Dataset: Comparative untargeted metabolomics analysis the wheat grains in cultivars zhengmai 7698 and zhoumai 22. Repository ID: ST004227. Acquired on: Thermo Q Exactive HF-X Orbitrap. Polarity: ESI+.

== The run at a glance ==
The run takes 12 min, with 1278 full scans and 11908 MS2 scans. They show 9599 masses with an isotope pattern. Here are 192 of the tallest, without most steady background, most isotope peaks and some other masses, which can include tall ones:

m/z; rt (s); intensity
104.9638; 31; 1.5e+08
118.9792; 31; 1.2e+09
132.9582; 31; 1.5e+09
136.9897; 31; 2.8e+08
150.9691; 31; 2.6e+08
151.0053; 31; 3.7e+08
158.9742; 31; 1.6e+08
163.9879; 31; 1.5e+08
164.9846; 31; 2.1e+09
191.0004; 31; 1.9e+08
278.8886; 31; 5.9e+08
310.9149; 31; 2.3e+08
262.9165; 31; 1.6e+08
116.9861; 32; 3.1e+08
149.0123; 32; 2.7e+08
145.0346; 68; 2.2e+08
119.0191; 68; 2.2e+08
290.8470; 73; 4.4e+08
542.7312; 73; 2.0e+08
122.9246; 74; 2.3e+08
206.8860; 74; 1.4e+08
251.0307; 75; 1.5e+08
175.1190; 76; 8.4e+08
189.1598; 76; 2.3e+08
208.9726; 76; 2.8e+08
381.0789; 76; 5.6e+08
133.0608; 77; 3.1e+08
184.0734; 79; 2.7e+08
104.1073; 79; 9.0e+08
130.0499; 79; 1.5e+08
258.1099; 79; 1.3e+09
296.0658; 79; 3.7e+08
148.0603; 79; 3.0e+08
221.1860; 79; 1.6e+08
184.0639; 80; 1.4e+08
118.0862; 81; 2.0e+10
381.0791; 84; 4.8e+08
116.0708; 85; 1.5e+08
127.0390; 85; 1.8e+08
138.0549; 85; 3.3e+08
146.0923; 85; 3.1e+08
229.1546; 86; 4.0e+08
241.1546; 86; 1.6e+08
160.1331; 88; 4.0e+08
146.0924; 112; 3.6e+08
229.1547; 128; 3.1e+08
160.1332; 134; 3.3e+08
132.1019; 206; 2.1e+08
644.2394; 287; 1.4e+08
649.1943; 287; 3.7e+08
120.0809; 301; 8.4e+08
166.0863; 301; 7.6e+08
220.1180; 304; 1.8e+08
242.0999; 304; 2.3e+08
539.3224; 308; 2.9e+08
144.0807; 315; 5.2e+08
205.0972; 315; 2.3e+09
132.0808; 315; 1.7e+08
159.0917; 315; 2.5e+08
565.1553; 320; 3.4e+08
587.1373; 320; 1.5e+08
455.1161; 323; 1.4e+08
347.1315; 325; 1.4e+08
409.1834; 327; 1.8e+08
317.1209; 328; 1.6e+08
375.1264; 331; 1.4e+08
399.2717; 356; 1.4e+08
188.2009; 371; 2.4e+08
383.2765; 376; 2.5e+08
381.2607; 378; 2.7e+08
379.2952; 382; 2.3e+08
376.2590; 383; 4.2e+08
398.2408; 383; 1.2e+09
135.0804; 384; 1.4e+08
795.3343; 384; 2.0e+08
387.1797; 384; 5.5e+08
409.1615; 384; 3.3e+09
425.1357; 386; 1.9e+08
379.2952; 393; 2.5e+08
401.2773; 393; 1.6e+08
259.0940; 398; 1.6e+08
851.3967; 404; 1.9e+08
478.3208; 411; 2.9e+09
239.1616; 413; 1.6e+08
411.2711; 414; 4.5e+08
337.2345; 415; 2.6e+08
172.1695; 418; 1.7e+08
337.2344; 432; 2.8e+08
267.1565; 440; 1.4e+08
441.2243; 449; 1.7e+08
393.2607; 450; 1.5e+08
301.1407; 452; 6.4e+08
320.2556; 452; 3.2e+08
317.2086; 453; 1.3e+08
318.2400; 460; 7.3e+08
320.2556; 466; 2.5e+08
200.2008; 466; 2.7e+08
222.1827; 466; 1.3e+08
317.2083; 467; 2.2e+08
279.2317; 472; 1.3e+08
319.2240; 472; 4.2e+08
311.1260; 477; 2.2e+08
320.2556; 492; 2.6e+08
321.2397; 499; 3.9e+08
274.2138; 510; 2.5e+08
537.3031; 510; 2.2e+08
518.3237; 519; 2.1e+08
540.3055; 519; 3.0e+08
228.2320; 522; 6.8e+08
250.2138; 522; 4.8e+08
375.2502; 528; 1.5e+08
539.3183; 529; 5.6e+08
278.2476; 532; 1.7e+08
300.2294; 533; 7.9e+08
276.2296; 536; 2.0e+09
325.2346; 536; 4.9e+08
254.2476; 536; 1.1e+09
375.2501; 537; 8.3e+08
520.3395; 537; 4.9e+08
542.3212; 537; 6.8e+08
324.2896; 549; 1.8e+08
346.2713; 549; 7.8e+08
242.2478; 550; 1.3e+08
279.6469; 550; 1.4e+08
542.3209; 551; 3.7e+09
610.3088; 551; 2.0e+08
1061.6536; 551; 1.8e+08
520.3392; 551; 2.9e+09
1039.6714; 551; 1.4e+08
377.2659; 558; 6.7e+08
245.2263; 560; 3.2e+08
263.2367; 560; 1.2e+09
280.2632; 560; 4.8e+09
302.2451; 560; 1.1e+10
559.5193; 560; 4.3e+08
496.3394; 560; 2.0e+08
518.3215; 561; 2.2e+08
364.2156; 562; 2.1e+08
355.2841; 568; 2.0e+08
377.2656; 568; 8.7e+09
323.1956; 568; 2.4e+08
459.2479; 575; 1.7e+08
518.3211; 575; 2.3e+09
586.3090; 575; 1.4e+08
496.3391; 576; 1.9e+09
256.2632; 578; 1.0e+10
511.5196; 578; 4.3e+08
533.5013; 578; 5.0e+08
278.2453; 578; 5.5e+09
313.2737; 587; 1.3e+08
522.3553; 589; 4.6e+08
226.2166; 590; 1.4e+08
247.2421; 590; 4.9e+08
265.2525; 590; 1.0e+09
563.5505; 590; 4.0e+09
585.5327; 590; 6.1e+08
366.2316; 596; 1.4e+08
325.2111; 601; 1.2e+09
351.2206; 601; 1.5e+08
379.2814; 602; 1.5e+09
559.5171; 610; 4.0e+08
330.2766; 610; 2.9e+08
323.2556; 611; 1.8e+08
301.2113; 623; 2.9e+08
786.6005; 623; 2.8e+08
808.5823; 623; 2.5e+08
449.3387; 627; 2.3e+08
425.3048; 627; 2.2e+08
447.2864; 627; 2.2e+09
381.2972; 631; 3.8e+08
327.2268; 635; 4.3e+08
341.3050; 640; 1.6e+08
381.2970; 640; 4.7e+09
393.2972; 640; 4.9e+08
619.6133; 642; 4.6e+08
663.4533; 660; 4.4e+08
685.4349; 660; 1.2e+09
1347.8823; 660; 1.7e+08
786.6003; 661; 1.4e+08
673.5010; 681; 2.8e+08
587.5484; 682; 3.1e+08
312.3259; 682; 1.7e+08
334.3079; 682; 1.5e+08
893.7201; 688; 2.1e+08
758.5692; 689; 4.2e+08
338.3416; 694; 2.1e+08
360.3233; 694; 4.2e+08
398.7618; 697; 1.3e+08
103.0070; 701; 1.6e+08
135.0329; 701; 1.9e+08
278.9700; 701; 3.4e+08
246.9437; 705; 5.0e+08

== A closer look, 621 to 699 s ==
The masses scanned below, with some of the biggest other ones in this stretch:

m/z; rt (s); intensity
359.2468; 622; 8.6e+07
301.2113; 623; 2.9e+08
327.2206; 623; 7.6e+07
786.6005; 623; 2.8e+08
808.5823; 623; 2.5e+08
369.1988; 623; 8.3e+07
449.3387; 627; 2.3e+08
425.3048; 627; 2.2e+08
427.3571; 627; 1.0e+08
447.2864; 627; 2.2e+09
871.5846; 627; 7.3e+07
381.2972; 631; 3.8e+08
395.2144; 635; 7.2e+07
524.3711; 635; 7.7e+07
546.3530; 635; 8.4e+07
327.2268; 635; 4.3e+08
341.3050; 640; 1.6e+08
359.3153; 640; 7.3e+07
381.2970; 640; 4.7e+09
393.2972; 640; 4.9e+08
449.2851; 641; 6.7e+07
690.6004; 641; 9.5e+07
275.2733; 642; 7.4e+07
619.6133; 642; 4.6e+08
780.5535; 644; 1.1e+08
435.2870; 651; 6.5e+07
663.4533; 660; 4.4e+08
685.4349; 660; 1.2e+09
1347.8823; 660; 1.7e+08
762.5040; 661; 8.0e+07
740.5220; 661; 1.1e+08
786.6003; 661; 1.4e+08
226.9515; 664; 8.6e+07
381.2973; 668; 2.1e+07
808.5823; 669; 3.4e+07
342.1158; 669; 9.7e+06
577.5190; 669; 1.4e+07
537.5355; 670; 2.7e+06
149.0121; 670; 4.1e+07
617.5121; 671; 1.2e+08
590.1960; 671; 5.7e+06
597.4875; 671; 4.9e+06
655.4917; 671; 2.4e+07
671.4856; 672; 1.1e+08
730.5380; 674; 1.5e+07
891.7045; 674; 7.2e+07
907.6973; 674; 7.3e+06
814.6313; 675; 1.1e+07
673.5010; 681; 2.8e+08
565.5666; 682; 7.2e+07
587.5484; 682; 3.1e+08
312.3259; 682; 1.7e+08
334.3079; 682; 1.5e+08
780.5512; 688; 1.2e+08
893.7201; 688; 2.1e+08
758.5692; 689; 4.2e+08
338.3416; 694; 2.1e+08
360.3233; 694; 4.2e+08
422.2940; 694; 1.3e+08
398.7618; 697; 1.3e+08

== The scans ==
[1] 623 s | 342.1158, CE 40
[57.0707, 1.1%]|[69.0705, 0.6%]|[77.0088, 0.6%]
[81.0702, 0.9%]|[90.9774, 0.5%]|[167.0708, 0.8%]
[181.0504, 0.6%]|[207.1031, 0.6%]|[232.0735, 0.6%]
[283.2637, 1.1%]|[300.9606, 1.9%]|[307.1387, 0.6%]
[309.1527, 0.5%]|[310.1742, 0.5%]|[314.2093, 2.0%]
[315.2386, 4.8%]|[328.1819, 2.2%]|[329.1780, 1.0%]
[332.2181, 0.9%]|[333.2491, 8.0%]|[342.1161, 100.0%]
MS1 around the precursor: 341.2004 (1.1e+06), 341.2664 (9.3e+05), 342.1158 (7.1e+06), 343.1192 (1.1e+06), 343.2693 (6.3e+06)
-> Fragments with one fitting formula: 81.0702 C6H9+, 69.0705 C5H9+.

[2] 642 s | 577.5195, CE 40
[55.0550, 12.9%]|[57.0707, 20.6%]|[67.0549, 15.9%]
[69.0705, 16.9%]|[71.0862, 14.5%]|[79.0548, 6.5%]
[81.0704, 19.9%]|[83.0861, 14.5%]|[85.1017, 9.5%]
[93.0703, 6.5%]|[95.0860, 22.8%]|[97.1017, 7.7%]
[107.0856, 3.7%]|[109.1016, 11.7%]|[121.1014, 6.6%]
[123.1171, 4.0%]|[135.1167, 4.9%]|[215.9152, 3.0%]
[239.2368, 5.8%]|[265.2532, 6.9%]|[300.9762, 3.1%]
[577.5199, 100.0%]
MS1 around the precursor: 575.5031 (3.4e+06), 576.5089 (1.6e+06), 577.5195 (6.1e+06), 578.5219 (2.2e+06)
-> Tentative composition C37H69O4+.
Peak assignments:
  577.5199: C37H69O4+ precursor
  265.2532: C18H33O+
  239.2368: C16H31O+
  135.1167: C10H15+
  123.1171: C9H15+
  121.1014: C9H13+
  109.1016: C8H13+
  107.0856: C8H11+
  97.1017: C7H13+
  95.0860: C7H11+
  93.0703: C7H9+
  85.1017: C6H13+
  83.0861: C6H11+
  81.0704: C6H9+
  79.0548: C6H7+
  71.0862: C5H11+
  69.0705: C5H9+
  67.0549: C5H7+
  57.0707: C4H9+
  55.0550: C4H7+

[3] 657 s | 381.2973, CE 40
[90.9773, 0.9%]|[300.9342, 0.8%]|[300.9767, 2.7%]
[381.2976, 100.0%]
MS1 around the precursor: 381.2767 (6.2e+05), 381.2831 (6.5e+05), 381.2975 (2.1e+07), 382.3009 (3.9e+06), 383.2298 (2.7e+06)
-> The ion is C21H42NaO4+. Another ion of the same compound would help confirm this.

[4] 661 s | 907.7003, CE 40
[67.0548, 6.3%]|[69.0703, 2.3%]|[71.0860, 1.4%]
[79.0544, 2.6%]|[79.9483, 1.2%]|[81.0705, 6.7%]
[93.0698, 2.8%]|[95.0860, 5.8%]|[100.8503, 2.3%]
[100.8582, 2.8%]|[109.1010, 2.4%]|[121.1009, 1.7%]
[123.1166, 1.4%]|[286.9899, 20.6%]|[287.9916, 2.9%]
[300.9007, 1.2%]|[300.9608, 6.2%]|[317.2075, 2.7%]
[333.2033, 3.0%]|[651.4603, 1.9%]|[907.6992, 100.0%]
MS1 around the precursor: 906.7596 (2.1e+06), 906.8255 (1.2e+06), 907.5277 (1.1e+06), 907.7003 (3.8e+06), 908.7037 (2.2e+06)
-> Fragments with one fitting formula: 109.1010 C8H13+, 95.0860 C7H11+, 93.0698 C7H9+, 81.0705 C6H9+, 79.0544 C6H7+, 71.0860 C5H11+, 69.0703 C5H9+, 67.0548 C5H7+.

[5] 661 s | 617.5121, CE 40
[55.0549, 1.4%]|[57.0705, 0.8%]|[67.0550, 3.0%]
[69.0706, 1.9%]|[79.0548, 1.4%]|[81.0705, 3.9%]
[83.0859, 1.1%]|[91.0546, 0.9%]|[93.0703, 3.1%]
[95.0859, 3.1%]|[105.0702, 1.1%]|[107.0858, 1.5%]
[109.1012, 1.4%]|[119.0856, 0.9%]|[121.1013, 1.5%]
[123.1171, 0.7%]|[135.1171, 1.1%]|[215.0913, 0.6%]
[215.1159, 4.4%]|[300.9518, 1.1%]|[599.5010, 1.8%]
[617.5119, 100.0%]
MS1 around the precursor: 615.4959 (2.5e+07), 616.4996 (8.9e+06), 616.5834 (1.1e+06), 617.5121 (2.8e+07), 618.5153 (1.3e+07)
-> Ranked ion formulas (unconfirmed): C34H69N2O7+, score 0.70. If right, neutral C34H68N2O7, [M+H]+. Under C34H69N2O7+: fragments: 599.5010 C34H67N2O6+, 215.0913 C10H15O5+, 135.1171 C10H15+, 123.1171 C9H15+, 121.1013 C9H13+, 119.0856 C9H11+, 109.1012 C8H13+, 107.0858 C8H11+, 105.0702 C8H9+, 95.0859 C7H11+, 93.0703 C7H9+, 91.0546 C7H7+, 83.0859 C6H11+, 81.0705 C6H9+, 79.0548 C6H7+, 69.0706 C5H9+, 67.0550 C5H7+, 57.0705 C4H9+, 55.0549 C4H7+.

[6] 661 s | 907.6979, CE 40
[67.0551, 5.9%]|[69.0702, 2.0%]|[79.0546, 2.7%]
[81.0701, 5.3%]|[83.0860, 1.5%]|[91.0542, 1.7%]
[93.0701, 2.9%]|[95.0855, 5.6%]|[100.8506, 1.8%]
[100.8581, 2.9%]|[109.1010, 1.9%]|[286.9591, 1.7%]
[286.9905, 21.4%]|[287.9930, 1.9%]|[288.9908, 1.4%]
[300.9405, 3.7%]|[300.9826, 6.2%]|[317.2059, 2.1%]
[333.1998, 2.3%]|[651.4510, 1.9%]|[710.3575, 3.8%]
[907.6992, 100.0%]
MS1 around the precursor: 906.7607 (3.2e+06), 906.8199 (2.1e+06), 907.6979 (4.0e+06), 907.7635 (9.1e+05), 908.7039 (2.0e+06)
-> Fragments with one fitting formula: 109.1010 C8H13+, 95.0855 C7H11+, 93.0701 C7H9+, 91.0542 C7H7+, 83.0860 C6H11+, 81.0701 C6H9+, 79.0546 C6H7+, 69.0702 C5H9+.

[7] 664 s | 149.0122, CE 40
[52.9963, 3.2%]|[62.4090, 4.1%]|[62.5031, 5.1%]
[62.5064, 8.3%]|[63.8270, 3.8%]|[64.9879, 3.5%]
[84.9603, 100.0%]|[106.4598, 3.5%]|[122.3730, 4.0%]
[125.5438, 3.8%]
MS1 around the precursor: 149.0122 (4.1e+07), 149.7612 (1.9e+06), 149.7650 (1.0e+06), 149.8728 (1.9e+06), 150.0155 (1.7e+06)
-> Likely calcium adduct ion: CaC3H9O4+. A better scan would help confirm this.

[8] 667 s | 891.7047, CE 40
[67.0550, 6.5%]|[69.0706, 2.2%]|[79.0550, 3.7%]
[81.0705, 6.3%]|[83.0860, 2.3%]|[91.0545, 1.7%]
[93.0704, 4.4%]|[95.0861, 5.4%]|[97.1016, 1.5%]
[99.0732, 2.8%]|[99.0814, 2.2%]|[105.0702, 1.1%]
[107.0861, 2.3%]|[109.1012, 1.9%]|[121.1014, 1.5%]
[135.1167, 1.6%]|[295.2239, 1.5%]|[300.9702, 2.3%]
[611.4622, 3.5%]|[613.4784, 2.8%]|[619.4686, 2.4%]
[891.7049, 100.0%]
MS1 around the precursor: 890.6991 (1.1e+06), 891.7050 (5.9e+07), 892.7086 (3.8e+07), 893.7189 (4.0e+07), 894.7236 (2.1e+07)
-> Ion C55H96NaO7+, likely [M+Na]+ of C55H96O7; structure open. Class: Glycerolipids.
Peak assignments:
  891.7049: C55H96NaO7+ precursor
  135.1167: C10H15+
  121.1014: C9H13+
  109.1012: C8H13+
  107.0861: C8H11+
  105.0702: C8H9+
  99.0814: C6H11O+
  97.1016: C7H13+
  95.0861: C7H11+
  93.0704: C7H9+
  91.0545: C7H7+
  83.0860: C6H11+
  81.0705: C6H9+
  79.0550: C6H7+
  69.0706: C5H9+
  67.0550: C5H7+

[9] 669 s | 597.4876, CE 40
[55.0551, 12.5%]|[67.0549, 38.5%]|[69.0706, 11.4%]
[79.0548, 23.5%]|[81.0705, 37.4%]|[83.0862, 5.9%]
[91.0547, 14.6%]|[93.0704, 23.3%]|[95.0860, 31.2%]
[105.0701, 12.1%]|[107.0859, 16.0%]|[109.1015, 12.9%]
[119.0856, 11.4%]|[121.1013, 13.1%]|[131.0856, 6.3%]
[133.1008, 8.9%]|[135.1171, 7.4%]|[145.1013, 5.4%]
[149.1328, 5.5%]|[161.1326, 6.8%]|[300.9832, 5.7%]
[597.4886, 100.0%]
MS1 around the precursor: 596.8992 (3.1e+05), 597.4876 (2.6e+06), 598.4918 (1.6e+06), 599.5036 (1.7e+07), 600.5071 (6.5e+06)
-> The ion is C39H65O4+. Class: Glycerolipids.
Peak assignments:
  597.4886: C39H65O4+ precursor
  161.1326: C12H17+
  149.1328: C11H17+
  145.1013: C11H13+
  135.1171: C10H15+
  133.1008: C10H13+
  131.0856: C10H11+
  121.1013: C9H13+
  119.0856: C9H11+
  109.1015: C8H13+
  107.0859: C8H11+
  105.0701: C8H9+
  95.0860: C7H11+
  93.0704: C7H9+
  91.0547: C7H7+
  83.0862: C6H11+
  81.0705: C6H9+
  79.0548: C6H7+
  69.0706: C5H9+
  67.0549: C5H7+
  55.0551: C4H7+

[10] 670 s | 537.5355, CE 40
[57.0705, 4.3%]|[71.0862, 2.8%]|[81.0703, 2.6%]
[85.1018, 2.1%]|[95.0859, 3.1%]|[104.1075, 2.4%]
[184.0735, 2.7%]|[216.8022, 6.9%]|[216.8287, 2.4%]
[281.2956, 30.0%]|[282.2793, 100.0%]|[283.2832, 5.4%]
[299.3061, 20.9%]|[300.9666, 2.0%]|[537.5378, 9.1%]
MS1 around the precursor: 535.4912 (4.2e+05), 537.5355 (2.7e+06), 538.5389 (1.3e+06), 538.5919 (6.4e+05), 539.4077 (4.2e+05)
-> Ion C34H69N2O2+, likely [M+H]+ of C34H68N2O2; structure open. Class: Fatty Acyls.
Peak assignments:
  537.5378: C34H69N2O2+ precursor
  299.3061: C18H39N2O+
  282.2793: C18H36NO+
  281.2956: C18H37N2+
  57.0705: C4H9+
Chance of each structure for C34H68N2O2 [M+H]+:
  N-[2-(hexadecanoylamino)ethyl]hexadecanamide, CCCCCCCCCCCCCCCC(=O)NCCNC(=O)CCCCCCCCCCCCCCC: 0.60
  2-hexyl-N-[2-(2-hexyldecanoylamino)ethyl]decanamide, CCCCCCCCC(CCCCCC)C(=O)NCCNC(=O)C(CCCCCC)CCCCCCCC: 0.04
  none of these: 0.36

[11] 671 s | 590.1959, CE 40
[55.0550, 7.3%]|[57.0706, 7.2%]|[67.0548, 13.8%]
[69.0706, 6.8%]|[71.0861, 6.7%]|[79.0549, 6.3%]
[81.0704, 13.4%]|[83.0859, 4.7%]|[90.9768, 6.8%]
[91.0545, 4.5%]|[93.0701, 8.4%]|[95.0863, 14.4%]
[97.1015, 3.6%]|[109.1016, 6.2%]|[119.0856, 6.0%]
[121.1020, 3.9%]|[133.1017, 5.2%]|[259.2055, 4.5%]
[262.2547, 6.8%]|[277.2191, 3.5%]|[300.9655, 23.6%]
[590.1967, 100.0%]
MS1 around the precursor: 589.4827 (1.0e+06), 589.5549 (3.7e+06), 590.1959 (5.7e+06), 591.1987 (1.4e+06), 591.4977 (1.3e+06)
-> C28H33FN3O8S+ fits the precursor's mass; [M+H]+ of C28H32FN3O8S. Structure not assigned.
Peak assignments:
  590.1967: C28H33FN3O8S+ precursor
  259.2055: C18H27O+
  133.1017: C10H13+
  119.0856: C9H11+
  109.1016: C8H13+
  97.1015: C7H13+
  95.0863: C7H11+
  93.0701: C7H9+
  91.0545: C7H7+
  83.0859: C6H11+
  81.0704: C6H9+
  71.0861: C5H11+
  69.0706: C5H9+
  67.0548: C5H7+
  57.0706: C4H9+
  55.0550: C4H7+

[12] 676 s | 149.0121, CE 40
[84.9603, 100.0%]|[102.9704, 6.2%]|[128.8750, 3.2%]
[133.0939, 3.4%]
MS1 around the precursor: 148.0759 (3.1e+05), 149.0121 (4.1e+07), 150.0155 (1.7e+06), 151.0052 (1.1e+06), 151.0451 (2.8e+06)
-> Likely inorganic or metal-containing ion.

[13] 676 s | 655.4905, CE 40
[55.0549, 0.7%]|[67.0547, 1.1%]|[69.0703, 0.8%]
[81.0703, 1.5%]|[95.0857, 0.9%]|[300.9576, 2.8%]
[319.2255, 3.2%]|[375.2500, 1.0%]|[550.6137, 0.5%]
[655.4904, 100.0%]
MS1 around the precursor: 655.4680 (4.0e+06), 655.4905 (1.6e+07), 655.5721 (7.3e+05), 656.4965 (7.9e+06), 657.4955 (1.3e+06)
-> Ion C39H68NaO6+, likely [M+Na]+ of C39H68O6; structure open.
Peak assignments:
  655.4904: C39H68NaO6+ precursor
  319.2255: C18H32NaO3+
  95.0857: C7H11+
  81.0703: C6H9+
  69.0703: C5H9+
  67.0547: C5H7+
  55.0549: C4H7+

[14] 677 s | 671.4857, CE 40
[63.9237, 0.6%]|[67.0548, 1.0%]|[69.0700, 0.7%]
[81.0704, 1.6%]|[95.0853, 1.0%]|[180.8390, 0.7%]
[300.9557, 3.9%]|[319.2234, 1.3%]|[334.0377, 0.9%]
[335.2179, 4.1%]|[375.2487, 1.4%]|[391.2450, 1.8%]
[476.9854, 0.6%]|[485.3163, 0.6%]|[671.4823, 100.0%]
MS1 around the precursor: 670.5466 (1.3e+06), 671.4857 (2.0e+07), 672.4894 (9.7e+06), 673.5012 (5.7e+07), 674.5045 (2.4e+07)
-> Fragments with one fitting formula: 95.0853 C7H11+, 81.0704 C6H9+, 69.0700 C5H9+, 67.0548 C5H7+.

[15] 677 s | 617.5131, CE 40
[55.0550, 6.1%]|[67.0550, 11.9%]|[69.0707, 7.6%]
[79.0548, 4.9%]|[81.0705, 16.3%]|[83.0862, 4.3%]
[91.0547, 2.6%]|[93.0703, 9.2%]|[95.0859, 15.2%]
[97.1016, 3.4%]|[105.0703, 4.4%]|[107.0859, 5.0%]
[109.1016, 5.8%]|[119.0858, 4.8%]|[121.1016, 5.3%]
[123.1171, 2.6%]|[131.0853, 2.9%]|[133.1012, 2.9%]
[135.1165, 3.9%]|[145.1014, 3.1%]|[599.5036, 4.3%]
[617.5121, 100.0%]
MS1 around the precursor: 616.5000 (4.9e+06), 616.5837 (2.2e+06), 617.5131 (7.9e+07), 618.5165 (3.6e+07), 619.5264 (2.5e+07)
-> Tentative composition C39H69O5+.
Peak assignments:
  617.5121: C39H69O5+ precursor
  599.5036: C39H67O4+ (H2O lost)
  145.1014: C11H13+
  135.1165: C10H15+
  133.1012: C10H13+
  131.0853: C10H11+
  123.1171: C9H15+
  121.1016: C9H13+
  119.0858: C9H11+
  109.1016: C8H13+
  107.0859: C8H11+
  105.0703: C8H9+
  97.1016: C7H13+
  95.0859: C7H11+
  93.0703: C7H9+
  91.0547: C7H7+
  83.0862: C6H11+
  81.0705: C6H9+
  79.0548: C6H7+
  69.0707: C5H9+
  67.0550: C5H7+
  55.0550: C4H7+

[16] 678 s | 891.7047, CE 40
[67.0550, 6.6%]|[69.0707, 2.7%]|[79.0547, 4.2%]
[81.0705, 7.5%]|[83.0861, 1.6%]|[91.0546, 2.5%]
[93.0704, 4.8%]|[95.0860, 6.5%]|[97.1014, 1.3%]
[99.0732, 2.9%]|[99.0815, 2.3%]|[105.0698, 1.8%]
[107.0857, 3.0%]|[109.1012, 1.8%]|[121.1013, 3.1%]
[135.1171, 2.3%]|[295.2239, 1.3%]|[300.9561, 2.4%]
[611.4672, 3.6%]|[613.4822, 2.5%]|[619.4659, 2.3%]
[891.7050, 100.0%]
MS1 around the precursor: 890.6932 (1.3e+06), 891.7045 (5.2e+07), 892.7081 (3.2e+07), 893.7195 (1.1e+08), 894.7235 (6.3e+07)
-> Ion C55H96NaO7+, likely [M+Na]+ of C55H96O7; structure open. Class: Glycerolipids.
Peak assignments:
  891.7050: C55H96NaO7+ precursor
  135.1171: C10H15+
  121.1013: C9H13+
  109.1012: C8H13+
  107.0857: C8H11+
  105.0698: C8H9+
  99.0815: C6H11O+
  97.1014: C7H13+
  95.0860: C7H11+
  93.0704: C7H9+
  91.0546: C7H7+
  83.0861: C6H11+
  81.0705: C6H9+
  79.0547: C6H7+
  69.0707: C5H9+
  67.0550: C5H7+

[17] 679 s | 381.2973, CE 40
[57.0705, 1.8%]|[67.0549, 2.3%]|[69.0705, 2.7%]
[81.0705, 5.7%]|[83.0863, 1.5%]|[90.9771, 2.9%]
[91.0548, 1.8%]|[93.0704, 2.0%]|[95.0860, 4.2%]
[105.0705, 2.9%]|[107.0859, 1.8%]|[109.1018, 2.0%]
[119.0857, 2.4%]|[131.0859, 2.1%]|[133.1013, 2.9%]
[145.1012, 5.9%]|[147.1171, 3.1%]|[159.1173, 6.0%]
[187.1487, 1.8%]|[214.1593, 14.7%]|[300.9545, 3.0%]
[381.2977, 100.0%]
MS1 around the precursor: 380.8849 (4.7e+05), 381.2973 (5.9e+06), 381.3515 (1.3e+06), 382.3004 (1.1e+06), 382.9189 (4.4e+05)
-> Tentative composition C21H42NaO4+. This spectrum alone may not be enough to confirm it.
Peak assignments:
  381.2977: C21H42NaO4+ precursor
  187.1487: C14H19+
  159.1173: C12H15+
  147.1171: C11H15+
  145.1012: C11H13+
  133.1013: C10H13+
  131.0859: C10H11+
  119.0857: C9H11+
  109.1018: C8H13+
  107.0859: C8H11+
  105.0705: C8H9+
  95.0860: C7H11+
  93.0704: C7H9+
  91.0548: C7H7+
  83.0863: C6H11+
  81.0705: C6H9+
  69.0705: C5H9+
  67.0549: C5H7+
  57.0705: C4H9+

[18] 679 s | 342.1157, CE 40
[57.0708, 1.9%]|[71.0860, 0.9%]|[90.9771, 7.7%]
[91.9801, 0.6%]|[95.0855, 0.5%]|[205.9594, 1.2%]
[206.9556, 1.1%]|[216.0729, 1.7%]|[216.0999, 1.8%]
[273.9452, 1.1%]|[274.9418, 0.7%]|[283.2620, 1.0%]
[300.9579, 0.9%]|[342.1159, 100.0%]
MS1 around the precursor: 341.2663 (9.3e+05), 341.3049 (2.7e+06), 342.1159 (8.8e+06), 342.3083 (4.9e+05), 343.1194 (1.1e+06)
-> Fragments with one fitting formula: 95.0855 C7H11+, 71.0860 C5H11+.

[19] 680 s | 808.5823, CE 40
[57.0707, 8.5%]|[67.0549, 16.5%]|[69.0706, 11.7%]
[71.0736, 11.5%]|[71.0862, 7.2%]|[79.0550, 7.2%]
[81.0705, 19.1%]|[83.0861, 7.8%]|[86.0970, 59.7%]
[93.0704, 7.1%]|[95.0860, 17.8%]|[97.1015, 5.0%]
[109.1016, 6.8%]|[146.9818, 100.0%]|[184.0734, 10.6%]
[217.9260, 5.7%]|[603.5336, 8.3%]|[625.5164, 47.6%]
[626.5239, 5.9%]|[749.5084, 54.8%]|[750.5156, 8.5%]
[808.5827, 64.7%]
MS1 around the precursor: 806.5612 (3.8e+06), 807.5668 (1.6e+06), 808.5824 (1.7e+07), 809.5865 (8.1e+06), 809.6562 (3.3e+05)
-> Tentative composition C44H84NNaO8P+. Class: Glycerophospholipids.
Peak assignments:
  808.5827: C44H84NNaO8P+ precursor
  603.5336: C37H72NaO4+
  146.9818: C2H5NaO4P+
  109.1016: C8H13+
  97.1015: C7H13+
  95.0860: C7H11+
  93.0704: C7H9+
  86.0970: C5H12N+
  83.0861: C6H11+
  81.0705: C6H9+
  79.0550: C6H7+
  71.0862: C5H11+
  69.0706: C5H9+
  67.0549: C5H7+
  57.0707: C4H9+

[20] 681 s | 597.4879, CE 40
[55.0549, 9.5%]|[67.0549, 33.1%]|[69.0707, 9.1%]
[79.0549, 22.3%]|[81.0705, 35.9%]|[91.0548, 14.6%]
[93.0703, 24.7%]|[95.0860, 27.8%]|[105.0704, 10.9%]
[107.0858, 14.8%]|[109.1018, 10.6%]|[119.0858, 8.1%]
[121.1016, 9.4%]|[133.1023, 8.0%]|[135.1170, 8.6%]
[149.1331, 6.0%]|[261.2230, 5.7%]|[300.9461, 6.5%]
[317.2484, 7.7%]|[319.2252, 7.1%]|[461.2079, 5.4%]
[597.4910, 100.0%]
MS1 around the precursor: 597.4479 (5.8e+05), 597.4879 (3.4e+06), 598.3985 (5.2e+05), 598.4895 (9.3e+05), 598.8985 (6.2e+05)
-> Tentative composition C39H65O4+.
Peak assignments:
  597.4910: C39H65O4+ precursor
  317.2484: C21H33O2+
  261.2230: C18H29O+
  149.1331: C11H17+
  135.1170: C10H15+
  133.1023: C10H13+
  121.1016: C9H13+
  119.0858: C9H11+
  109.1018: C8H13+
  107.0858: C8H11+
  105.0704: C8H9+
  95.0860: C7H11+
  93.0703: C7H9+
  91.0548: C7H7+
  81.0705: C6H9+
  79.0549: C6H7+
  69.0707: C5H9+
  67.0549: C5H7+
  55.0549: C4H7+

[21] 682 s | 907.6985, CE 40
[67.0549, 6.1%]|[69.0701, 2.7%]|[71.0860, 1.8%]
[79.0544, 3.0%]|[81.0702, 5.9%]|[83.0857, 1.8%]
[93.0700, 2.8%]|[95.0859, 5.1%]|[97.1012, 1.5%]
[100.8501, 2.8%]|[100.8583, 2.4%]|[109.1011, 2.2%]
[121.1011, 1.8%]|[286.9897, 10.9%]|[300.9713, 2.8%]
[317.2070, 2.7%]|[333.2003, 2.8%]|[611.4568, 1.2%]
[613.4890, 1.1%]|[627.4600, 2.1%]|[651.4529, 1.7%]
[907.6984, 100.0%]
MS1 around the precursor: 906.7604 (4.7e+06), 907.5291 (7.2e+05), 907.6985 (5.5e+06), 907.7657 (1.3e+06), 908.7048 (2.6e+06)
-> Fragments with one fitting formula: 121.1011 C9H13+, 109.1011 C8H13+, 97.1012 C7H13+, 95.0859 C7H11+, 93.0700 C7H9+, 83.0857 C6H11+, 81.0702 C6H9+, 79.0544 C6H7+, 71.0860 C5H11+, 69.0701 C5H9+, 67.0549 C5H7+.

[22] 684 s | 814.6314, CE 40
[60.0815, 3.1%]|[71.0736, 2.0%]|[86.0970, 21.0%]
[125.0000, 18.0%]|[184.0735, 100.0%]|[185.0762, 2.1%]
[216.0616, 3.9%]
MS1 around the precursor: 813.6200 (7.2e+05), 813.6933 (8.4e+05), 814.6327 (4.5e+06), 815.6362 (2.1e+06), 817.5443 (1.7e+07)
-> phosphatidylcholine; PC 38:2; C46H88NO8P; [M+H]+. Only the total of carbons and double bonds is known.
Peak assignments:
  184.0735: C5H15NO4P+
  125.0000: C2H6O4P+
  86.0970: C5H12N+

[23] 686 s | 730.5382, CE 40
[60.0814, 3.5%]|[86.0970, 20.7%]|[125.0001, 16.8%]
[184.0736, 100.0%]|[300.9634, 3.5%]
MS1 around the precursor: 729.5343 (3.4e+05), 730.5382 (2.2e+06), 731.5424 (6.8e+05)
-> PC 32:2, C40H76NO8P, [M+H]+; phosphatidylcholine by its class-specific fragments.
Peak assignments:
  184.0736: C5H15NO4P+
  125.0001: C2H6O4P+
  86.0970: C5H12N+

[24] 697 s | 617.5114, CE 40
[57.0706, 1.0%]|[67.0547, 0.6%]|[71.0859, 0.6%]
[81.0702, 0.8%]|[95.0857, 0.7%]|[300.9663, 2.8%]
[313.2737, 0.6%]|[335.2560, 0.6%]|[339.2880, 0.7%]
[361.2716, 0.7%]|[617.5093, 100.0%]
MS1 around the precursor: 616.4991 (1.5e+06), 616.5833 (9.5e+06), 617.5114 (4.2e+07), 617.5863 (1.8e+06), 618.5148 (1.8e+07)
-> Fragments with one fitting formula: 95.0857 C7H11+, 81.0702 C6H9+, 71.0859 C5H11+, 67.0547 C5H7+, 57.0706 C4H9+.

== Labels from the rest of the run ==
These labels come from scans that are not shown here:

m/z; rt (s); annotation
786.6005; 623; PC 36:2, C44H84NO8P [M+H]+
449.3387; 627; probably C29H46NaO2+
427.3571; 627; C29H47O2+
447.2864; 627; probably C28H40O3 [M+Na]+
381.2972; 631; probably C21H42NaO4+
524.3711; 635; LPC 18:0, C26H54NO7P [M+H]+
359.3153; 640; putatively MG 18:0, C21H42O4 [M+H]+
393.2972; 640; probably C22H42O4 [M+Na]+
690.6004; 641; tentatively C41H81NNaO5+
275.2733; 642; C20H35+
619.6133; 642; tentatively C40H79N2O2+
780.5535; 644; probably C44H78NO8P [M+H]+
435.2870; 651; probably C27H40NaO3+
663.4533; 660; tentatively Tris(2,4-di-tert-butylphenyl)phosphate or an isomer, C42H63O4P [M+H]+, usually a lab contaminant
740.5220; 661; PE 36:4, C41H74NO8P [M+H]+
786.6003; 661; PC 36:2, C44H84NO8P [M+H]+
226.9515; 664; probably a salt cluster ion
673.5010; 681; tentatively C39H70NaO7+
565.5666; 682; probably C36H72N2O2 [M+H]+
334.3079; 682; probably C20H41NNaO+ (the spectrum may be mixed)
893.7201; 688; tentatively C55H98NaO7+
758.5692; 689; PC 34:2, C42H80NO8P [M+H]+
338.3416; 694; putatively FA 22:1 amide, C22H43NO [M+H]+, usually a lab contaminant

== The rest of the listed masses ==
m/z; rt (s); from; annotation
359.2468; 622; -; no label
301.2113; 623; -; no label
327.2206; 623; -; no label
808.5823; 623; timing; probably [M+Na]+ of the molecule that gives 786.6005 (PC 36:2)
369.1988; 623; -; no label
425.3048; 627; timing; probably [M+H]+ of the molecule that gives 447.2864 (C28H40O3)
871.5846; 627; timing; probably [2M+Na]+ of the molecule that gives 447.2864 (C28H40O3)
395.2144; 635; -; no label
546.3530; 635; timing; probably [M+Na]+ of the molecule that gives 524.3711 (LPC 18:0)
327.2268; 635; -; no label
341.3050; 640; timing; probably [M+H-H2O]+ of the molecule that gives 359.3153 (putatively MG 18:0)
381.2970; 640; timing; probably [M+Na]+ of the molecule that gives 359.3153 (putatively MG 18:0)
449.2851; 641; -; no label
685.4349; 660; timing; probably [M+Na]+ of the molecule that gives 663.4533 (tentatively Tris(2,4-di-tert-butylphenyl)phosphate or an isomer), usually a lab contaminant
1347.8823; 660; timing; probably [2M+Na]+ of the molecule that gives 663.4533 (tentatively Tris(2,4-di-tert-butylphenyl)phosphate or an isomer), usually a lab contaminant
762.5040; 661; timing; probably [M+Na]+ of the molecule that gives 740.5220 (PE 36:4)
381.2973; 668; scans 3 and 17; probably C21H42NaO4+
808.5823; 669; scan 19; tentatively C44H84NNaO8P+
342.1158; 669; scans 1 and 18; no label
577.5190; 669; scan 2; tentatively C37H69O4+
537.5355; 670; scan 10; probably C34H68N2O2 [M+H]+
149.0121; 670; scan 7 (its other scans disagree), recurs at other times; probably a calcium adduct ion (perhaps background, or a peak's tail)
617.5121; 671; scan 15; tentatively C39H69O5+
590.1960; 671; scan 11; probably C28H32FN3O8S [M+H]+
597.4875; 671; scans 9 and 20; C39H65O4+
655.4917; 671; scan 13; probably C39H68O6 [M+Na]+
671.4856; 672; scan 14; no label
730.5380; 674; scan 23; PC 32:2, C40H76NO8P [M+H]+
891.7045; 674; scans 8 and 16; probably C55H96O7 [M+Na]+
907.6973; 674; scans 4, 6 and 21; no label
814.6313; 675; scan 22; PC 38:2, C46H88NO8P [M+H]+
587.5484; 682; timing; probably [M+Na]+ of the molecule that gives 565.5666 (C36H72N2O2)
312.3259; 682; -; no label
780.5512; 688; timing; probably [M+Na]+ of the molecule that gives 758.5692 (PC 34:2)
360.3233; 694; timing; probably [M+Na]+ of the molecule that gives 338.3416 (putatively FA 22:1 amide), usually a lab contaminant
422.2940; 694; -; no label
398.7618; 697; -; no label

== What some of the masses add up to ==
- At 623 s, 2 masses probably come from one molecule, PC 36:2 (C44H84NO8P): 786.6005 [M+H]+ and 808.5823 [M+Na]+.
- At 627 s, 3 masses probably come from one molecule, C28H40O3: 447.2864 [M+Na]+, 425.3048 [M+H]+ and 871.5846 [2M+Na]+.
- At 635 s, 2 masses probably come from one molecule, LPC 18:0 (C26H54NO7P): 524.3711 [M+H]+ and 546.3530 [M+Na]+.
- At 640 s, 3 masses probably come from one molecule, putatively MG 18:0 (C21H42O4): 359.3153 [M+H]+, 381.2970 [M+Na]+ and 341.3050 [M+H-H2O]+.
- At 660 s, 3 masses probably come from one molecule, tentatively Tris(2,4-di-tert-butylphenyl)phosphate or an isomer (C42H63O4P), usually a lab contaminant: 663.4533 [M+H]+, 685.4349 [M+Na]+ and 1347.8823 [2M+Na]+.
- At 661 s, 2 masses probably come from one molecule, PE 36:4 (C41H74NO8P): 740.5220 [M+H]+ and 762.5040 [M+Na]+.
- At 682 s, 2 masses probably come from one molecule, C36H72N2O2: 565.5666 [M+H]+ and 587.5484 [M+Na]+.
- At 689 s, 2 masses probably come from one molecule, PC 34:2 (C42H80NO8P): 758.5692 [M+H]+ and 780.5512 [M+Na]+.
- At 694 s, 2 masses probably come from one molecule, putatively FA 22:1 amide (C22H43NO), usually a lab contaminant: 338.3416 [M+H]+ and 360.3233 [M+Na]+.